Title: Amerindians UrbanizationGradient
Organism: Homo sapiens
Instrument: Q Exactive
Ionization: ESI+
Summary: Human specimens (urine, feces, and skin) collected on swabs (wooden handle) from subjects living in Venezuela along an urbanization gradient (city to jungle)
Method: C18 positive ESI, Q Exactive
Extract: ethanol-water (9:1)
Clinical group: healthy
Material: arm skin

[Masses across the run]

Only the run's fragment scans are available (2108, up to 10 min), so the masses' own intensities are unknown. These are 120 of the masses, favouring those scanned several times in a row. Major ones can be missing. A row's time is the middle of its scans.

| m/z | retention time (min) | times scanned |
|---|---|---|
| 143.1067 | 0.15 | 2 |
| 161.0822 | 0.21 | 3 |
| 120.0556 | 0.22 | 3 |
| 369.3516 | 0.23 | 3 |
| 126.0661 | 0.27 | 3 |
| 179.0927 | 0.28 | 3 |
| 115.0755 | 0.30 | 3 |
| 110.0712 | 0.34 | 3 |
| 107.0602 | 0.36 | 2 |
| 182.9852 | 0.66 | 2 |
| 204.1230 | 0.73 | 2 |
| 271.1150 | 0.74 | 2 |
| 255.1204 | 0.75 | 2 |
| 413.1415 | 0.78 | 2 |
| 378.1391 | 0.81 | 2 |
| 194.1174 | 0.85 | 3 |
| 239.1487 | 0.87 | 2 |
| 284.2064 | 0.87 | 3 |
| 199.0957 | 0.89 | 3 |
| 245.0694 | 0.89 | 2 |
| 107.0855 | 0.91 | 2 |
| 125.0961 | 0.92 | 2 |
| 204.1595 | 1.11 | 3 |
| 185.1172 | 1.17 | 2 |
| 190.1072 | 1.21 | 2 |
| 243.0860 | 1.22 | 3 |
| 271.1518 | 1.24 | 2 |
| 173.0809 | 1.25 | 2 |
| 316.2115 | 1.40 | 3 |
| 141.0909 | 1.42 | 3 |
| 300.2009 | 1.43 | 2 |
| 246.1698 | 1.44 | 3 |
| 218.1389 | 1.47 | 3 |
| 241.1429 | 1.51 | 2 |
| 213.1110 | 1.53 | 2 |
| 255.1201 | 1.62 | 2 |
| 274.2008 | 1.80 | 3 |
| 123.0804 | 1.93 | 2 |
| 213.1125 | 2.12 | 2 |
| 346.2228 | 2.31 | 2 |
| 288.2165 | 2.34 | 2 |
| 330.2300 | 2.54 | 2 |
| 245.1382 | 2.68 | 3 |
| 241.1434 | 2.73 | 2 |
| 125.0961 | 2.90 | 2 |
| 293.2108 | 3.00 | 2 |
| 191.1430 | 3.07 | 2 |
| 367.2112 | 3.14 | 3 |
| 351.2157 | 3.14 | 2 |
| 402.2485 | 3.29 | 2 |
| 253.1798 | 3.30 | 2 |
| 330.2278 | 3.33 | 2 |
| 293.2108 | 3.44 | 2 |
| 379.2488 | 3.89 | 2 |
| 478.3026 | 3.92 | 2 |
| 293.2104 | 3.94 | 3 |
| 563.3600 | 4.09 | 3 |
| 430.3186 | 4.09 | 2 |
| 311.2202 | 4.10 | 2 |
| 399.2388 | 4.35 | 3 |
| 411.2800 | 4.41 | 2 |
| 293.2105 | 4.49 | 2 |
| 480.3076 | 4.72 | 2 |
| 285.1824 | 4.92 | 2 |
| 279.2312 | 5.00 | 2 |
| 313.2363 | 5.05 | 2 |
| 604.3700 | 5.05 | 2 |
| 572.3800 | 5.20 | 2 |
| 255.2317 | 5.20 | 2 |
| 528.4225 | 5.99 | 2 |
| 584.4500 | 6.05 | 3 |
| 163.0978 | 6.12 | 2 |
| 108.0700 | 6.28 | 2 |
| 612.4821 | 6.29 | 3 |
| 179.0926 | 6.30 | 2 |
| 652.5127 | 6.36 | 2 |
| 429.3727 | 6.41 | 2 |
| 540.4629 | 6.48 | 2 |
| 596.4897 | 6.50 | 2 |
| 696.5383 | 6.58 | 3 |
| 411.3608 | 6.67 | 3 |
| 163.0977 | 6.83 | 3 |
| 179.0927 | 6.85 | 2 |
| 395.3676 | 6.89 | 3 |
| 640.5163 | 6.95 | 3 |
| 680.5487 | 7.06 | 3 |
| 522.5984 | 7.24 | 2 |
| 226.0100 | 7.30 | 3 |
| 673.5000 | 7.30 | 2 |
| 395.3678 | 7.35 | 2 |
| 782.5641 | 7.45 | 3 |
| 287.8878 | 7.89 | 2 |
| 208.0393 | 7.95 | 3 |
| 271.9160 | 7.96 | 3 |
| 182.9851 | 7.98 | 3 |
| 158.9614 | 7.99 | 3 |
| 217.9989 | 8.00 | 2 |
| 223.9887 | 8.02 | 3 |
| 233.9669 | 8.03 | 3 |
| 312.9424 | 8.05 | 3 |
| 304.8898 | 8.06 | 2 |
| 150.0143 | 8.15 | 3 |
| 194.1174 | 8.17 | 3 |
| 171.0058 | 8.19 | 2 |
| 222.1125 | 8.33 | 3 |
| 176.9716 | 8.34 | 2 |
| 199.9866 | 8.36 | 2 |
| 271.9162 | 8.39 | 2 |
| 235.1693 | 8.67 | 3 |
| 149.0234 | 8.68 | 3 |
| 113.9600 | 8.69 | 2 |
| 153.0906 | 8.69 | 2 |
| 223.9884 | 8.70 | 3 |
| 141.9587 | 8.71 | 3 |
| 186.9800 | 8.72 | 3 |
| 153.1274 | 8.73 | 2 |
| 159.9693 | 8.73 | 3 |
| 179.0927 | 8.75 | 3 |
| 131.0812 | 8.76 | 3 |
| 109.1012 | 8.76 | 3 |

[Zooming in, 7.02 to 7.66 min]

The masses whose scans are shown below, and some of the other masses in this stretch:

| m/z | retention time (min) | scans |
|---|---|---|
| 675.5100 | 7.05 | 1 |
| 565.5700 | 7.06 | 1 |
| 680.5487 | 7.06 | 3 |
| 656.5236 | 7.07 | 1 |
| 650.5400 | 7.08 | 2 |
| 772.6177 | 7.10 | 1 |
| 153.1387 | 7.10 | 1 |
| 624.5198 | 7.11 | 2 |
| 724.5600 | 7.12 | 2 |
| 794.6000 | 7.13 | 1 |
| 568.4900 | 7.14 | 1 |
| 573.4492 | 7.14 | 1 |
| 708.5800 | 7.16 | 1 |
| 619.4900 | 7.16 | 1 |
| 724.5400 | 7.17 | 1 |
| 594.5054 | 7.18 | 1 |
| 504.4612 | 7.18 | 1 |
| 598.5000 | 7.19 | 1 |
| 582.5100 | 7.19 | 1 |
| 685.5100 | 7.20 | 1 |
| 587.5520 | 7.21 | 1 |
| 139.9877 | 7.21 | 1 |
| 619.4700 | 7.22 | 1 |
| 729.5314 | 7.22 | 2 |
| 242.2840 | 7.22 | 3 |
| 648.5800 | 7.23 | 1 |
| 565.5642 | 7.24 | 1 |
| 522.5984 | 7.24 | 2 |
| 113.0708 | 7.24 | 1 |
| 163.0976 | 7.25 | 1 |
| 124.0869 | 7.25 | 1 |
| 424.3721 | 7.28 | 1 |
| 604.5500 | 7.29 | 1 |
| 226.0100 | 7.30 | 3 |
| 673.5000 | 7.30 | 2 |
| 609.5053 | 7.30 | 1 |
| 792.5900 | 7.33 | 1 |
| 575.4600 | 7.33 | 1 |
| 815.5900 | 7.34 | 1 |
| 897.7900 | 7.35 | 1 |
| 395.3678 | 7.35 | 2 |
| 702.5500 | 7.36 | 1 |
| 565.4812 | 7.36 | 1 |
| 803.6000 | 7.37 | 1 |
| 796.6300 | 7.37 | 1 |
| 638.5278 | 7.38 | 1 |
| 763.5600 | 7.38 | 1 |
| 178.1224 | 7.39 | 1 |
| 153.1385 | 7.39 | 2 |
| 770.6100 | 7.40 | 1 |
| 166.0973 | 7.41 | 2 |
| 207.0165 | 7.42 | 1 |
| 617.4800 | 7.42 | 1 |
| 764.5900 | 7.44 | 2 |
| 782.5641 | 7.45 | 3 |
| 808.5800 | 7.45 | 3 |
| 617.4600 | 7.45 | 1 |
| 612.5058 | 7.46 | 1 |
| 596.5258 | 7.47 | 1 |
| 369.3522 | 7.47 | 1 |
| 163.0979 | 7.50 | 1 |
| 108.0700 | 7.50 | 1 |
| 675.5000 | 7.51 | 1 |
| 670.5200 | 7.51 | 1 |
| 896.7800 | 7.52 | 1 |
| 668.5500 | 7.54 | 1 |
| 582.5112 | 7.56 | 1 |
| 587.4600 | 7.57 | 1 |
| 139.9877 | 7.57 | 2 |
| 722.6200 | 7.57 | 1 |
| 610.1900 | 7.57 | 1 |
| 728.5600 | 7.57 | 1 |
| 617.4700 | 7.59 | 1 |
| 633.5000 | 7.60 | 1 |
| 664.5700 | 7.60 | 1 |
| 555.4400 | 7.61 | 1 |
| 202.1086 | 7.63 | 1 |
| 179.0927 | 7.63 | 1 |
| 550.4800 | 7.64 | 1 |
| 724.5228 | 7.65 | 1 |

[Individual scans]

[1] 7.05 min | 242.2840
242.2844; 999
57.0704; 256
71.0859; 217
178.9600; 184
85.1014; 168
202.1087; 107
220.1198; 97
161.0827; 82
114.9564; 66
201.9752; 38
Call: The ion is C16H36N+. Likely class: Organonitrogen compounds.
Peak formulas, by exact mass:
- 57.0704 C4H9+
- 71.0859 C5H11+
- 85.1014 C6H13+
- 242.2844 C16H36N+ precursor

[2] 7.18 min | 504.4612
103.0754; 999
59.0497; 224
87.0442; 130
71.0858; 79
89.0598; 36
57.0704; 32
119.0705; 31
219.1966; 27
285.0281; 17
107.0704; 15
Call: Tentative formulas, best first: C29H62NO5+ 0.87. Top candidate: [M+NH4]+ of C29H58O5. Under C29H62NO5+: assigned ions: 103.0754 C5H11O2+, 87.0442 C4H7O2+, 71.0858 C5H11+, 59.0497 C3H7O+.

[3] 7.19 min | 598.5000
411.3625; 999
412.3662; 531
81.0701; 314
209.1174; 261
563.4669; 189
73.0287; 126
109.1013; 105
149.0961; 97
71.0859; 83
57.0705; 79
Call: Best ion formula, uncertain: C35H68NO6+.

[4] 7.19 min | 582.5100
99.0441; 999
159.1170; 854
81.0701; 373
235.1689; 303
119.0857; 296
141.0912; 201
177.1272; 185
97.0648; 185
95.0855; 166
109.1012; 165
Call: Tentative formulas, best first: C35H68NO5+ 0.87. Top candidate: [M+NH4]+ of C35H64O5. Under C35H68NO5+: fragment formulas: 235.1689 C15H23O2+, 177.1272 C12H17O+, 159.1170 C12H15+, 141.0912 C8H13O2+, 119.0857 C9H11+, 109.1012 C8H13+, 99.0441 C5H7O2+, 97.0648 C6H9O+, 95.0855 C7H11+, 81.0701 C6H9+.

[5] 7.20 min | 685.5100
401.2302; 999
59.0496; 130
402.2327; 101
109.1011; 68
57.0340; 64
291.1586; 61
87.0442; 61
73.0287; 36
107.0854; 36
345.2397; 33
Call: Fragments with one fitting formula: 109.1011 C8H13+, 87.0442 C4H7O2+, 59.0496 C3H7O+, 57.0340 C3H5O+. Tentative formulas, best first: C36H69N4O8+ 0.19.

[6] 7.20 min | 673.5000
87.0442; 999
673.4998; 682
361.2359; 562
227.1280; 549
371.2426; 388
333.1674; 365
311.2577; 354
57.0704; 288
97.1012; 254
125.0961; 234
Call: Fragments with one fitting formula: 97.1012 C7H13+, 87.0442 C4H7O2+, 57.0704 C4H9+. Tentative formulas, best first: C39H70NaO7+ 0.18.

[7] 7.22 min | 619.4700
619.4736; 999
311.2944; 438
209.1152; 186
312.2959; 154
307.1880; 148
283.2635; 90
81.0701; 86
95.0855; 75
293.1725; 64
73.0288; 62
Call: Fragments with one fitting formula: 95.0855 C7H11+, 81.0701 C6H9+, 73.0288 C3H5O2+.

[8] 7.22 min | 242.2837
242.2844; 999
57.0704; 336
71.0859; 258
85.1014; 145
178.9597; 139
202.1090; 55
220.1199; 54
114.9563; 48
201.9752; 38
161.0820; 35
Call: The ion is C16H36N+. Likely class: Organonitrogen compounds.
Peak formulas, by exact mass:
- 57.0704 C4H9+
- 71.0859 C5H11+
- 85.1014 C6H13+
- 242.2844 C16H36N+ precursor

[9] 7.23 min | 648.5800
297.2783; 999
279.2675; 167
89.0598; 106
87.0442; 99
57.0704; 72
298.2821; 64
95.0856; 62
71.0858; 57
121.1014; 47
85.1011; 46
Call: Fragments with one fitting formula: 95.0856 C7H11+, 89.0598 C4H9O2+, 87.0442 C4H7O2+, 71.0858 C5H11+, 57.0704 C4H9+. Tentative formulas, best first: C37H78NO7+ 0.10.

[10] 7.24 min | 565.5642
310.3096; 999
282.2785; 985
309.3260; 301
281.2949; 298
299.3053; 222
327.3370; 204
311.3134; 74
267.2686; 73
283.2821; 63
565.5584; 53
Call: Likely N-[2-(hexadecanoylamino)ethyl]octadecanamide, CCCCCCCCCCCCCCCCCC(=O)NCCNC(=O)CCCCCCCCCCCCCCC or a close isomer (C36H72N2O2, [M+H]+). Likely class: Fatty Acyls.
Peak formulas, by exact mass:
- 267.2686 C18H35O+
- 281.2949 C18H37N2+
- 282.2785 C18H36NO+
- 299.3053 C18H39N2O+
- 309.3260 C20H41N2+
- 310.3096 C20H40NO+
- 327.3370 C20H43N2O+

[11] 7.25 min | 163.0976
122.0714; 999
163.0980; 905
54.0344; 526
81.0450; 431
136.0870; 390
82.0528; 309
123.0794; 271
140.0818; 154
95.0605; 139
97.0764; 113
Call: The ion is C8H11N4+.
Peak formulas, by exact mass:
- 54.0344 C3H4N+
- 81.0450 C4H5N2+
- 95.0605 C5H7N2+
- 97.0764 C5H9N2+
- 122.0714 C6H8N3+
- 136.0870 C7H10N3+
- 163.0980 C8H11N4+ precursor

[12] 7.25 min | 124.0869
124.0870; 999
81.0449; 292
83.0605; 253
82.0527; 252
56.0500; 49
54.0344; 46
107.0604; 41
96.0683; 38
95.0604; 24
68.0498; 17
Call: The ion is C6H10N3+.
Peak formulas, by exact mass:
- 54.0344 C3H4N+
- 56.0500 C3H6N+
- 68.0498 C4H6N+
- 81.0449 C4H5N2+
- 83.0605 C4H7N2+
- 95.0604 C5H7N2+
- 107.0604 C6H7N2+
- 124.0870 C6H10N3+ precursor

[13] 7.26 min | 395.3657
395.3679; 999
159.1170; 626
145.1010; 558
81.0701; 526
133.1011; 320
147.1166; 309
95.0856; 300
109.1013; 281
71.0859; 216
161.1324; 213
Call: Ion C29H47+, likely [M+H-2H2O]+ of C29H50O2; structure open. Likely class: Steroids and steroid derivatives.
Peak formulas, by exact mass:
- 71.0859 C5H11+
- 81.0701 C6H9+
- 95.0856 C7H11+
- 109.1013 C8H13+
- 145.1010 C11H13+
- 147.1166 C11H15+
- 159.1170 C12H15+
- 161.1324 C12H17+
- 395.3679 C29H47+ precursor

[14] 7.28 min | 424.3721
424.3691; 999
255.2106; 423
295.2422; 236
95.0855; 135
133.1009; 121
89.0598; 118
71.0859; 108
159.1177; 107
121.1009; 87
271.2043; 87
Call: Fragments with one fitting formula: 159.1177 C12H15+, 95.0855 C7H11+, 89.0598 C4H9O2+, 71.0859 C5H11+. Commonly read as 89.0598 (polyethylene glycol unit), though other structures fit.

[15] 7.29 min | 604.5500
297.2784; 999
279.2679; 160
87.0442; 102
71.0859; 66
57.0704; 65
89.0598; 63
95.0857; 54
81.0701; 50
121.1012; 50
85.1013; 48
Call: Tentative formulas, best first: C35H74NO6+ 0.54. Top candidate: [M+NH4]+ of C35H70O6. Under C35H74NO6+: peaks explained: 297.2784 C19H37O2+, 279.2679 C19H35O+, 95.0857 C7H11+, 87.0442 C4H7O2+, 85.1013 C6H13+, 81.0701 C6H9+, 71.0859 C5H11+, 57.0704 C4H9+.

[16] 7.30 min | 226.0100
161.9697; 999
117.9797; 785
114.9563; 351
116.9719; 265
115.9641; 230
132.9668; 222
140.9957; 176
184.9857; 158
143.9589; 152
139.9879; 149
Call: Likely inorganic or metal-containing ion.

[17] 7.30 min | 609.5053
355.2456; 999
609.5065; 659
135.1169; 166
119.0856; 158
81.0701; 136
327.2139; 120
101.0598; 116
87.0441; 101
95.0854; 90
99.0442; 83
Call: Fragments with one fitting formula: 135.1169 C10H15+, 119.0856 C9H11+, 99.0442 C5H7O2+, 95.0854 C7H11+, 87.0441 C4H7O2+, 81.0701 C6H9+. Tentative formulas, best first: C32H69N2O8+ 0.09.

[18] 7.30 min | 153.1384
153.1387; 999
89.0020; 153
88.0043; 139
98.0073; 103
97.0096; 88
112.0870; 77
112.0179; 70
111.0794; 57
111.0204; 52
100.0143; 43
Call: The ion is C9H17N2+. This ion alone may not settle the call.

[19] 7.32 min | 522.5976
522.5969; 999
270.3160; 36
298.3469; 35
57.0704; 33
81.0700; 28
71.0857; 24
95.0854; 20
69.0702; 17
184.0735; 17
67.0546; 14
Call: Level 4: C36H76N+.
Peak formulas, by exact mass:
- 57.0704 C4H9+
- 69.0702 C5H9+
- 71.0857 C5H11+
- 270.3160 C18H40N+
- 298.3469 C20H44N+
- 522.5969 C36H76N+ precursor

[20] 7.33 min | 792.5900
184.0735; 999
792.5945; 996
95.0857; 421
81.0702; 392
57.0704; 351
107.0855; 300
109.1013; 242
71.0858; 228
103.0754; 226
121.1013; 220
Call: Best ion formula, uncertain: C46H83NO7P+. Likely class: Glycerophospholipids.
Peak formulas, by exact mass:
- 57.0704 C4H9+
- 71.0858 C5H11+
- 81.0702 C6H9+
- 95.0857 C7H11+
- 103.0754 C5H11O2+
- 107.0855 C8H11+
- 109.1013 C8H13+
- 184.0735 C5H15NO4P+
- 792.5945 C46H83NO7P+ precursor

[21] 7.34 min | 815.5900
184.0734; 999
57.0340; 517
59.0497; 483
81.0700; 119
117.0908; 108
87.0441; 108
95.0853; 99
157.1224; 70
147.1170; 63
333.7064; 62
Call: Fragments with one fitting formula: 147.1170 C11H15+, 95.0853 C7H11+, 87.0441 C4H7O2+, 81.0700 C6H9+, 59.0497 C3H7O+, 57.0340 C3H5O+.

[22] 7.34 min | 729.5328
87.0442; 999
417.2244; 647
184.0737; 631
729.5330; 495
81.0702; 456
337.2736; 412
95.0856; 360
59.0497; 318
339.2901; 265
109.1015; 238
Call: Fragments with one fitting formula: 109.1015 C8H13+, 95.0856 C7H11+, 87.0442 C4H7O2+, 81.0702 C6H9+, 59.0497 C3H7O+.

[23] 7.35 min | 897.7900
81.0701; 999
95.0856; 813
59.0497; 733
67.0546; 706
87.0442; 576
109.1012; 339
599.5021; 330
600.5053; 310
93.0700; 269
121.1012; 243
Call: Fragments with one fitting formula: 109.1012 C8H13+, 95.0856 C7H11+, 93.0700 C7H9+, 87.0442 C4H7O2+, 81.0701 C6H9+, 67.0546 C5H7+, 59.0497 C3H7O+.

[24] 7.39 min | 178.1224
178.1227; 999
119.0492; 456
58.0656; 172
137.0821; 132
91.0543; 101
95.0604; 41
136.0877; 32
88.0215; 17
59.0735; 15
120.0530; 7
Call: The ion is C11H16NO+.
Peak formulas, by exact mass:
- 58.0656 C3H8N+
- 91.0543 C7H7+
- 119.0492 C8H7O+
- 178.1227 C11H16NO+ precursor
Chance of each structure for C11H16NO [M]+:
- trimethyl(phenacyl)azanium, C[N+](C)(C)CC(=O)c1ccccc1: 45%
- (4-formylphenyl)methyl-trimethylazanium, C[N+](C)(C)Cc1ccc(C=O)cc1: 7%
- trimethyl-(2-oxo-1-phenylethyl)azanium, C[N+](C)(C)C(C=O)c1ccccc1: 4%
- not listed: 44%

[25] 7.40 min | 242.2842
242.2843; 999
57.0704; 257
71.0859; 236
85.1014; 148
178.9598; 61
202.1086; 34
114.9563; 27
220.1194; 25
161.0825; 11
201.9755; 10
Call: The ion is C16H36N+. Likely class: Organonitrogen compounds.
Peak formulas, by exact mass:
- 57.0704 C4H9+
- 71.0859 C5H11+
- 85.1014 C6H13+
- 242.2843 C16H36N+ precursor

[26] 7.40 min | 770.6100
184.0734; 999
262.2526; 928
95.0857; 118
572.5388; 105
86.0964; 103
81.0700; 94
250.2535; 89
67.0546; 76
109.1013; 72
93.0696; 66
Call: ether phosphatidylcholine; PC O-36:3; C44H84NO7P; [M+H]+. Only the total of carbons and double bonds is known.
Peak formulas, by exact mass:
- 67.0546 C5H7+
- 81.0700 C6H9+
- 86.0964 C5H12N+
- 93.0696 C7H9+
- 95.0857 C7H11+
- 109.1013 C8H13+
- 184.0734 C5H15NO4P+
- 250.2535 C17H32N+
- 262.2526 C18H32N+
- 572.5388 C38H70NO2+

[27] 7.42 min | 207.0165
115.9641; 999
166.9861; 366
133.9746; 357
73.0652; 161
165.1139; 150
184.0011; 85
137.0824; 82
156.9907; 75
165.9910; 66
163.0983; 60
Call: Likely inorganic or metal-containing ion. This scan alone may not settle the call.

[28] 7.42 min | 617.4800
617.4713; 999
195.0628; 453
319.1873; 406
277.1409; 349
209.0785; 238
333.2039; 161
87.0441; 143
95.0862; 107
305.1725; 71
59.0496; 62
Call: Fragments with one fitting formula: 95.0862 C7H11+, 87.0441 C4H7O2+, 59.0496 C3H7O+.

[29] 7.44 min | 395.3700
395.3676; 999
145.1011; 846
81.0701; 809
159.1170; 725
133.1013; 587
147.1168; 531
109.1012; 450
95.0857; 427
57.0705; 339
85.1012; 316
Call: Ion C29H47+, likely [M+H-2H2O]+ of C29H50O2; structure open. Likely class: Steroids and steroid derivatives.
Peak formulas, by exact mass:
- 57.0705 C4H9+
- 81.0701 C6H9+
- 85.1012 C6H13+
- 95.0857 C7H11+
- 109.1012 C8H13+
- 145.1011 C11H13+
- 147.1168 C11H15+
- 159.1170 C12H15+
- 395.3676 C29H47+ precursor

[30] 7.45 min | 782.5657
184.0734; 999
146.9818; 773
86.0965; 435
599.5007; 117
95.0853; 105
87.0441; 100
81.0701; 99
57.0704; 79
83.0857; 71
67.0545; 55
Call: The ion is C42H82NNaO8P+. Likely class: Glycerophospholipids.
Peak formulas, by exact mass:
- 57.0704 C4H9+
- 67.0545 C5H7+
- 81.0701 C6H9+
- 83.0857 C6H11+
- 86.0965 C5H12N+
- 87.0441 C4H7O2+
- 95.0853 C7H11+
- 146.9818 C2H5NaO4P+

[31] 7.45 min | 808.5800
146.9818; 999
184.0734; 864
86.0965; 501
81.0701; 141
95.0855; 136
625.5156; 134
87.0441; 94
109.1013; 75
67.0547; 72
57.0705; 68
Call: Best ion formula, uncertain: C44H84NNaO8P+.
Peak formulas, by exact mass:
- 57.0705 C4H9+
- 67.0547 C5H7+
- 81.0701 C6H9+
- 86.0965 C5H12N+
- 87.0441 C4H7O2+
- 95.0855 C7H11+
- 109.1013 C8H13+
- 146.9818 C2H5NaO4P+

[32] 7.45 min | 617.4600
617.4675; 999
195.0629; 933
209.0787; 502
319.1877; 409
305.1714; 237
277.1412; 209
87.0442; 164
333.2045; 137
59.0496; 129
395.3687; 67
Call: Fragments with one fitting formula: 87.0442 C4H7O2+, 59.0496 C3H7O+.

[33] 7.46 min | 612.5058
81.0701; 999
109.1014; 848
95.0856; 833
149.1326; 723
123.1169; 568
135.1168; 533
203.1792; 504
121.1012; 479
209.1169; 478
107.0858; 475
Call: Fragments with one fitting formula: 149.1326 C11H17+, 135.1168 C10H15+, 123.1169 C9H15+, 109.1014 C8H13+, 107.0858 C8H11+, 95.0856 C7H11+, 81.0701 C6H9+.

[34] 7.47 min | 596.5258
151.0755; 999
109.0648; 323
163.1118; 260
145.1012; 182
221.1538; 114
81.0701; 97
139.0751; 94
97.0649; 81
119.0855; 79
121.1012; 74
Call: Best ion formula, uncertain: C36H70NO5+. This scan alone may not settle the call.
Peak formulas, by exact mass:
- 81.0701 C6H9+
- 97.0649 C6H9O+
- 109.0648 C7H9O+
- 119.0855 C9H11+
- 139.0751 C8H11O2+
- 145.1012 C11H13+
- 151.0755 C9H11O2+
- 163.1118 C11H15O+
- 221.1538 C14H21O2+

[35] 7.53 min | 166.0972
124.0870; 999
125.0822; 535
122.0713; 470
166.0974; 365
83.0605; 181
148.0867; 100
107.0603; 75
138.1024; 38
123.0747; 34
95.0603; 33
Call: Ion C8H12N3O+, likely [M+H]+ of C8H11N3O; structure open.
Peak formulas, by exact mass:
- 83.0605 C4H7N2+
- 107.0603 C6H7N2+
- 122.0713 C6H8N3+
- 124.0870 C6H10N3+
- 148.0867 C8H10N3+
- 166.0974 C8H12N3O+ precursor
Chance of each structure for C8H11N3O [M+H]+:
- N-[(2-methylpyrimidin-4-yl)methyl]acetamide, CC(=O)NCc1ccnc(C)n1: 5%
- CC(=O)Cc1cnc(C)nc1N (in silico): 5%
- Cc1ncc(CCC=O)c(N)n1 (in silico): 3%
- not listed: 87%

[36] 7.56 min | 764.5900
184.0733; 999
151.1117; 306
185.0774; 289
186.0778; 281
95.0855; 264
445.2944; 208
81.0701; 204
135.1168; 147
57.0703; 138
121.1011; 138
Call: Fragments with one fitting formula: 135.1168 C10H15+, 95.0855 C7H11+, 81.0701 C6H9+, 57.0703 C4H9+.

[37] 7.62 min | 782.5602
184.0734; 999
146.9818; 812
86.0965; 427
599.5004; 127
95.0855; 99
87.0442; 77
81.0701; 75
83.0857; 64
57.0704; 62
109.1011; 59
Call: Fragments with one fitting formula: 109.1011 C8H13+, 95.0855 C7H11+, 87.0442 C4H7O2+, 86.0965 C5H12N+, 83.0857 C6H11+, 81.0701 C6H9+, 57.0704 C4H9+.

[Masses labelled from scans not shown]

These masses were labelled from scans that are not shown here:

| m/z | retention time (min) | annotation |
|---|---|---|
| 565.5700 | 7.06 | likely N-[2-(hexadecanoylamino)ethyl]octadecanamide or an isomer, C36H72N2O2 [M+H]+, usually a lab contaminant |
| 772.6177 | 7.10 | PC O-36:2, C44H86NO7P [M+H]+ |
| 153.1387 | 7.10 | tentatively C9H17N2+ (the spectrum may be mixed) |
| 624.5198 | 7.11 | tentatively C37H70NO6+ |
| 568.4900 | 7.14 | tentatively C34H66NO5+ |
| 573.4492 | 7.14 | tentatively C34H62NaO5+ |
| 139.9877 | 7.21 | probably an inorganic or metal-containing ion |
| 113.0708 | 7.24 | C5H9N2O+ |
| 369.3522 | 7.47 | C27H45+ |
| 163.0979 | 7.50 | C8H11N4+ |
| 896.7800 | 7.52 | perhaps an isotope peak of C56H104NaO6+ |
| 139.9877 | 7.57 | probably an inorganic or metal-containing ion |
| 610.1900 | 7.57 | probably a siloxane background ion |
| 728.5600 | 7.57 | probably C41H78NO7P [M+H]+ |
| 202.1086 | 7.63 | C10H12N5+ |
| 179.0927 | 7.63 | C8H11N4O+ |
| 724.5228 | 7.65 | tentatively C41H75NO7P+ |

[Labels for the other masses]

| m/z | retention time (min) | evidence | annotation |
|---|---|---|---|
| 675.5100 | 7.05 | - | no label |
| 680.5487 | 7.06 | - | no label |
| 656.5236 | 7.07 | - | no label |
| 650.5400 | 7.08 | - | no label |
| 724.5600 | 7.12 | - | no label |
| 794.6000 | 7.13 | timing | probably [M+Na]+ of the molecule that gives 772.6177 (PC O-36:2) |
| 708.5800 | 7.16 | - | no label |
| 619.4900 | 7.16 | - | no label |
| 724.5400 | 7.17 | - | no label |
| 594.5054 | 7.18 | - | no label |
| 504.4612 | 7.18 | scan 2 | no label |
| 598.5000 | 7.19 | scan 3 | tentatively C35H68NO6+ |
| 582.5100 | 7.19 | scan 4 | no label |
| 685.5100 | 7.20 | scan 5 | no label |
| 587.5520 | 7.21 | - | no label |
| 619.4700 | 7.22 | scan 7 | no label |
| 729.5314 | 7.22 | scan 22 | no label |
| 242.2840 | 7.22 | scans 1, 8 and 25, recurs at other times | C16H36N+ (perhaps background, or a peak's tail) |
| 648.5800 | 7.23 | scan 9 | no label |
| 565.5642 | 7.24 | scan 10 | likely N-[2-(hexadecanoylamino)ethyl]octadecanamide or an isomer, C36H72N2O2 [M+H]+, usually a lab contaminant |
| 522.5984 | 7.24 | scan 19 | C36H76N+ |
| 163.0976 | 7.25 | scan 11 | C8H11N4+ |
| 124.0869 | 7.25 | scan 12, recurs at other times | C6H10N3+ (perhaps background, or a peak's tail) |
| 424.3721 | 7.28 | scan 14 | no label |
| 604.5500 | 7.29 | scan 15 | no label |
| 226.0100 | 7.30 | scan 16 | probably an inorganic or metal-containing ion |
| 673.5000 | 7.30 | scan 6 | no label |
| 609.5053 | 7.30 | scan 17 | no label |
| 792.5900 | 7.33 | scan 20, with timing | tentatively C46H83NO7P+, though it may just be [M+Na]+ of the molecule that gives 770.6100 (PC O-36:3) |
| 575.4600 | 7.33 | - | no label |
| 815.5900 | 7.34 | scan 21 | no label |
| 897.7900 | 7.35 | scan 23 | no label |
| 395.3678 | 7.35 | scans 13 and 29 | probably C29H50O2 [M+H-2H2O]+ |
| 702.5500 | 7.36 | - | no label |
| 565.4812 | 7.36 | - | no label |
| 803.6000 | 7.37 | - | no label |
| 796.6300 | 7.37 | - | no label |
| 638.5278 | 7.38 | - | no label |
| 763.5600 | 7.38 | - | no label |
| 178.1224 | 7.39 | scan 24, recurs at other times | C11H16NO+ (perhaps background, or a peak's tail) |
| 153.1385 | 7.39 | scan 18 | probably C9H17N2+ |
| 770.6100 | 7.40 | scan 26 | PC O-36:3, C44H84NO7P [M+H]+ |
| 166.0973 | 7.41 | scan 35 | probably C8H11N3O [M+H]+ |
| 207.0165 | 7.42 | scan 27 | probably an inorganic or metal-containing ion |
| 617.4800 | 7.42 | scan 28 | no label |
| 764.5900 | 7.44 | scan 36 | no label |
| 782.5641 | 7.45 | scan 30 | C42H82NNaO8P+ |
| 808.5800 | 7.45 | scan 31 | tentatively C44H84NNaO8P+ |
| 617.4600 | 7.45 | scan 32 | no label |
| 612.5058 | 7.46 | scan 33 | no label |
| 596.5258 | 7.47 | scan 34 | tentatively C36H70NO5+ |
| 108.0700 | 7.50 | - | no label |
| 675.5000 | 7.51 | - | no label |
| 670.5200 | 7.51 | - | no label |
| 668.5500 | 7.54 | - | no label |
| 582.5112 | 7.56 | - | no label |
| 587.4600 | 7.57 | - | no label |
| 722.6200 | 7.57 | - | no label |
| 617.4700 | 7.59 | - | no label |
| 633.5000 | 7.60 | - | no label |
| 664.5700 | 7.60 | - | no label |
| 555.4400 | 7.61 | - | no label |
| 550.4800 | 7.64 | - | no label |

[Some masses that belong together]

- At 7.10 min, 2 masses probably come from one molecule, PC O-36:2 (C44H86NO7P): 772.6177 [M+H]+ and 794.6000 [M+Na]+.